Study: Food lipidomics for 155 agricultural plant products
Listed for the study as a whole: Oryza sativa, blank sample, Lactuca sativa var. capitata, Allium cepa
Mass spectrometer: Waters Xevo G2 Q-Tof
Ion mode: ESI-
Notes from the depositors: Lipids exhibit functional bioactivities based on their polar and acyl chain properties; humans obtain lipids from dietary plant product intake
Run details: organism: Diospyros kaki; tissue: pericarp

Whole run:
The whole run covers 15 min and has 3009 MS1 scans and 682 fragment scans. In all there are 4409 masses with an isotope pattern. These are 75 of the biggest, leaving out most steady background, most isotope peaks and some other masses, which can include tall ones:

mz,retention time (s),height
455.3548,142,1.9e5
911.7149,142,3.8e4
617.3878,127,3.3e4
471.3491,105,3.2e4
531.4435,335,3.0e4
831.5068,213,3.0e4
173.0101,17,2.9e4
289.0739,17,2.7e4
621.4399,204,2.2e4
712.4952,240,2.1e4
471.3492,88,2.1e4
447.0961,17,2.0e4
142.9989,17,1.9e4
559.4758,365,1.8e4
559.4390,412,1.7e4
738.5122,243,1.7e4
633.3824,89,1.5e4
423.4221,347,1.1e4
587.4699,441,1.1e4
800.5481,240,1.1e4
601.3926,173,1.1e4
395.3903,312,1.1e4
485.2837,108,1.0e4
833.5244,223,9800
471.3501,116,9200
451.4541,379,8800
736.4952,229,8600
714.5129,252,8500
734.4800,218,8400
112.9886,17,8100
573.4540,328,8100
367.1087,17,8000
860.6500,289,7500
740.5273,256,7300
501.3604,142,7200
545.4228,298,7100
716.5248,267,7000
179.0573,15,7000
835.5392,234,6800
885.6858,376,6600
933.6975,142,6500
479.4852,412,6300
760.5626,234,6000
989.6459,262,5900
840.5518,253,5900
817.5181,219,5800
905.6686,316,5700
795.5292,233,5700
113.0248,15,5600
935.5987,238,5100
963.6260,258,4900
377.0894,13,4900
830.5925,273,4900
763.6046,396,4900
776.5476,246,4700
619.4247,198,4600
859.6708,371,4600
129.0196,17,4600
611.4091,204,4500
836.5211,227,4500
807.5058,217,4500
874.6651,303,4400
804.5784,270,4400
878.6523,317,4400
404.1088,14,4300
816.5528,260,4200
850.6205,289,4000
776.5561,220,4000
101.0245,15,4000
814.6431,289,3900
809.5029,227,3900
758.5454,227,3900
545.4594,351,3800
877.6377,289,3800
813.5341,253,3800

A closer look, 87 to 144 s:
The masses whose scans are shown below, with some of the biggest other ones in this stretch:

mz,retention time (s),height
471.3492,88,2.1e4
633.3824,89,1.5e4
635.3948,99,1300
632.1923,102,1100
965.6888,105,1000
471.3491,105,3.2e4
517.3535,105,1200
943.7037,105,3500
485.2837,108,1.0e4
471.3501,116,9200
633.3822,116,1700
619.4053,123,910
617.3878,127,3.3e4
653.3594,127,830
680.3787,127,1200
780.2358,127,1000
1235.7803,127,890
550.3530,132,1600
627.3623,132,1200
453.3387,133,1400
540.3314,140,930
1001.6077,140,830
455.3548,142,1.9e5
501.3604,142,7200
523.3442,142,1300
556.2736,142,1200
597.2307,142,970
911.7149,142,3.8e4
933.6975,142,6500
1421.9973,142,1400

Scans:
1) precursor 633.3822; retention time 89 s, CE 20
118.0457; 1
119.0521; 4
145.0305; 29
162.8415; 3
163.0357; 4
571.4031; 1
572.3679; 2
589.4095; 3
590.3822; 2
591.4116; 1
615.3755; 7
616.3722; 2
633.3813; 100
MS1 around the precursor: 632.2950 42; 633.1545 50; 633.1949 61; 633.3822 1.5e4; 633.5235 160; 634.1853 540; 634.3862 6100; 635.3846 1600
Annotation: Composition C39H53O7-; not identified further. Estimated probability 0.97.
Peaks:
633.3813: C39H53O7- precursor
615.3755: C39H51O6-
145.0305: C9H5O2-
119.0521: C8H7O-

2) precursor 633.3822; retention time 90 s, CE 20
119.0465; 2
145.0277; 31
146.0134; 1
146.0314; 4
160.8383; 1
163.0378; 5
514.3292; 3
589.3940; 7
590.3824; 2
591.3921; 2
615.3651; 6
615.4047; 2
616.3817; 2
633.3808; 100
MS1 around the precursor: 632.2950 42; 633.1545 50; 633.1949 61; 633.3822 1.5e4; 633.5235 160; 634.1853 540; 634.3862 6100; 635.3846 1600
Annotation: Composition C39H53O7-; not identified further. A better scan would help confirm this.

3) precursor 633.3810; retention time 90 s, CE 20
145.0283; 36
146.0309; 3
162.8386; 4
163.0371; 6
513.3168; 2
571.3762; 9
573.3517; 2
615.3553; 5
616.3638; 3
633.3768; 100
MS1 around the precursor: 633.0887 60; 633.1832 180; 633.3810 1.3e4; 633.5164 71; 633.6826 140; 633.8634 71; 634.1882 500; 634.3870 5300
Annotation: Best ion formula, uncertain: C39H53O7-. Estimated probability 0.55.
Peaks:
633.3768: C39H53O7- precursor
571.3762: C38H51O4-
513.3168: C38H41O-
145.0283: C9H5O2-

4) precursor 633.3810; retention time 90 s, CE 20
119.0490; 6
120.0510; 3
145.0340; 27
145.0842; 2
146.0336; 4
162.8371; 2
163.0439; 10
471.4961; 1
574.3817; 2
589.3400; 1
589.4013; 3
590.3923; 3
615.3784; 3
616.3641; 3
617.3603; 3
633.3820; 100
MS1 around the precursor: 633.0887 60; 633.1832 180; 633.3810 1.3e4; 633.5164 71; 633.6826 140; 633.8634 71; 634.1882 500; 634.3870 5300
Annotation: Composition C39H53O7-; not identified further. A better scan would help confirm this.

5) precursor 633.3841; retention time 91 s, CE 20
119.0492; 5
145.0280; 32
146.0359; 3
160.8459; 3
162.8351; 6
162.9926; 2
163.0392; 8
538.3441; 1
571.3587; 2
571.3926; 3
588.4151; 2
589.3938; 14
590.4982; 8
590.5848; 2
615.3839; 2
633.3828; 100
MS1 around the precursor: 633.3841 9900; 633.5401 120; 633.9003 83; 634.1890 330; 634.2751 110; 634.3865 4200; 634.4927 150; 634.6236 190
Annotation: Composition C39H53O7-; not identified further. A better scan would help confirm this. Estimated probability 0.95.
Peaks:
633.3828: C39H53O7- precursor
589.3938: C38H53O5-
163.0392: C9H7O3-
145.0280: C9H5O2-
119.0492: C8H7O-

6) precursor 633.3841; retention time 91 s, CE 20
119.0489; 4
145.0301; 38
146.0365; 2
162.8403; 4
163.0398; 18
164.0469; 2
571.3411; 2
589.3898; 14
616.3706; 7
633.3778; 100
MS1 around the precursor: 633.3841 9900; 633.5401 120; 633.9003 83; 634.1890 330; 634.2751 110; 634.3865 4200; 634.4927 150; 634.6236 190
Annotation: Composition C39H53O7-; not identified further. A better scan would help confirm this. Estimated probability 0.95.
Peaks:
633.3778: C39H53O7- precursor
589.3898: C38H53O5-
571.3411: C37H47O5-
163.0398: C9H7O3-
145.0301: C9H5O2-
119.0489: C8H7O-

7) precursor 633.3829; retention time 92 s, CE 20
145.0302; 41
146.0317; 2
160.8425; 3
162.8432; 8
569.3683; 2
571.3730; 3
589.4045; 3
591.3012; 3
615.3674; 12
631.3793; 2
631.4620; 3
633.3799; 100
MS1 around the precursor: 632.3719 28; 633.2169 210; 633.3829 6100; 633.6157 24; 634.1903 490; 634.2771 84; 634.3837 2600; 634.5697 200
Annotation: Composition C39H53O7-; not identified further. A better scan would help confirm this. Estimated probability 0.95.
Peaks:
633.3799: C39H53O7- precursor
615.3674: C39H51O6-
569.3683: C38H49O4-
145.0302: C9H5O2-

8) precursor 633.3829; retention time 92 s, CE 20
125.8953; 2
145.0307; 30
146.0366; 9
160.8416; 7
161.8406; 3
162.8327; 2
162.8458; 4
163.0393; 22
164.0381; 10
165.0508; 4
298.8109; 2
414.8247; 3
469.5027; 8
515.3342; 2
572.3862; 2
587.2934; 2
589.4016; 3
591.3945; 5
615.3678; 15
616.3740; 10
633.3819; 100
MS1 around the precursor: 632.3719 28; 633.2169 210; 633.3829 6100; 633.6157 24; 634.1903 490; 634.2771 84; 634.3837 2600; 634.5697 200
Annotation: Composition C39H53O7-; not identified further. A better scan would help confirm this. Estimated probability 0.95.
Peaks:
633.3819: C39H53O7- precursor
615.3678: C39H51O6-
163.0393: C9H7O3-
145.0307: C9H5O2-

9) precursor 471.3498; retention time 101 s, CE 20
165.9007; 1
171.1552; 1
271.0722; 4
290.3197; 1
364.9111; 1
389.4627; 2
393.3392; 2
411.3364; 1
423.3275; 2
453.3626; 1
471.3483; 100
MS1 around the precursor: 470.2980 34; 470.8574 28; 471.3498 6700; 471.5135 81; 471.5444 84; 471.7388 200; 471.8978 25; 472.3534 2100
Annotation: Composition C30H47O4-; not identified further. A better scan would help confirm this.

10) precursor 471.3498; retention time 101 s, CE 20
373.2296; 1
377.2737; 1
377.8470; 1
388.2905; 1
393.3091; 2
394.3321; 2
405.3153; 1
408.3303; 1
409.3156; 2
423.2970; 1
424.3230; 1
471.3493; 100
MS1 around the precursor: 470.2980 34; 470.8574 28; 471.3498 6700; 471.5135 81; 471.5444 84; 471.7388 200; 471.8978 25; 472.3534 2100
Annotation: Best ion formula, uncertain: C30H47O4-. A better scan would help confirm this.

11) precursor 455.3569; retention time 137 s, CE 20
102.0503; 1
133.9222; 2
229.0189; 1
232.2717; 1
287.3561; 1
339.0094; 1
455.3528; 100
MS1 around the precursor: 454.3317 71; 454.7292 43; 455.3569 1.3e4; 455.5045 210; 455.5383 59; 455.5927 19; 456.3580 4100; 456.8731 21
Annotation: Best ion formula, uncertain: C30H47O3-. Another ion of the same compound would help confirm this.

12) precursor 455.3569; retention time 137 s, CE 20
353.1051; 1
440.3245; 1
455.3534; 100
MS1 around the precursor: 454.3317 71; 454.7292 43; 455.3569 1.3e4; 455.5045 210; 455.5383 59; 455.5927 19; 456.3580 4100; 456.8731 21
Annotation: Best ion formula, uncertain: C30H47O3-. Another ion of the same compound would help confirm this.

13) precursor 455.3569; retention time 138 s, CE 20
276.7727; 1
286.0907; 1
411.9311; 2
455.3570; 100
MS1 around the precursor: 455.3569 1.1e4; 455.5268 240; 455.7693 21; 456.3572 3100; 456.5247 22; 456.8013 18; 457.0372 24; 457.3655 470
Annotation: Best ion formula, uncertain: C30H47O3-. Another ion of the same compound would help confirm this.

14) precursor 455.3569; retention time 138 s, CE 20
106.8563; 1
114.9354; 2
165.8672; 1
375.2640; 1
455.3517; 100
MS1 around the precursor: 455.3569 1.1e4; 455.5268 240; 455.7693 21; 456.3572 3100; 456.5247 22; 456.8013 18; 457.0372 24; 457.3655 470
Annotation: Composition C30H47O3-; not identified further. A better scan would help confirm this.

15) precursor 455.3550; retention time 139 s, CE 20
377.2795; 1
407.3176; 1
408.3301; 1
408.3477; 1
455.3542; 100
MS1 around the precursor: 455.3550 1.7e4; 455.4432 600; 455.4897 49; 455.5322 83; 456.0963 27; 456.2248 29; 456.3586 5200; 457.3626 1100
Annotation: Best ion formula, uncertain: C30H47O3-. A better scan would help confirm this.

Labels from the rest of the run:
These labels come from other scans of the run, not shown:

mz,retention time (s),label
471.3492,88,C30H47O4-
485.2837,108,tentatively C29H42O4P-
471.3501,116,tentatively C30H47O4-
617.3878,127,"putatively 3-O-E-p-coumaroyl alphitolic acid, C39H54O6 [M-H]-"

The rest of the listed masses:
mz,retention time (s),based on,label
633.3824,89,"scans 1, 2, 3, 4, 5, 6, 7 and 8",C39H53O7-
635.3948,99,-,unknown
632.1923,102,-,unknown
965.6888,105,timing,probably [2M+Na-2H]- of the molecule that gives 471.3491 (C30H48O4)
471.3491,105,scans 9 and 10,"probably C30H47O4-, which with 517.3535, 943.7037 and 965.6888 fits [M-H]- of C30H48O4"
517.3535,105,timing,probably [M+HCOO]- of the molecule that gives 471.3491 (C30H48O4)
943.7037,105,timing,probably [2M-H]- of the molecule that gives 471.3491 (C30H48O4)
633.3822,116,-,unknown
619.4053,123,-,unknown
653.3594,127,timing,probably [M+Cl]- of the molecule that gives 617.3878 (putatively 3-O-E-p-coumaroyl alphitolic acid)
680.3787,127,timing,probably [M+NO3]- of the molecule that gives 617.3878 (putatively 3-O-E-p-coumaroyl alphitolic acid)
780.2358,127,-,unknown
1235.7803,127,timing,probably [2M-H]- of the molecule that gives 617.3878 (putatively 3-O-E-p-coumaroyl alphitolic acid)
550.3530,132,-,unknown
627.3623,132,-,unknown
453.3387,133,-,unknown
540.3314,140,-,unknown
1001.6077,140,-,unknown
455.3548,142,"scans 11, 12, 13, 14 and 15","tentatively C30H47O3-, which with 501.3604, 523.3442, 911.7149 and 933.6975 fits [M-H]- of C30H48O3"
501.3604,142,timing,probably [M+HCOO]- of the molecule that gives 455.3548 (tentatively C30H48O3)
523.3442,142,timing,probably [M-H+HCOONa]- of the molecule that gives 455.3548 (tentatively C30H48O3)
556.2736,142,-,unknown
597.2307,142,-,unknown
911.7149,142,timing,probably [2M-H]- of the molecule that gives 455.3548 (tentatively C30H48O3)
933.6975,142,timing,probably [2M+Na-2H]- of the molecule that gives 455.3548 (tentatively C30H48O3)
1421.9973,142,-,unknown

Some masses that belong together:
- At 105 s, 4 masses probably come from one molecule, C30H48O4: 471.3491 [M-H]-, 517.3535 [M+HCOO]-, 943.7037 [2M-H]- and 965.6888 [2M+Na-2H]-.
- At 127 s, 4 masses probably come from one molecule, putatively 3-O-E-p-coumaroyl alphitolic acid (C39H54O6): 617.3878 [M-H]-, 653.3594 [M+Cl]-, 680.3787 [M+NO3]- and 1235.7803 [2M-H]-.
- At 142 s, 5 masses probably come from one molecule, C30H48O3: 455.3548 [M-H]-, 501.3604 [M+HCOO]-, 523.3442 [M-H+HCOONa]-, 911.7149 [2M-H]- and 933.6975 [2M+Na-2H]-.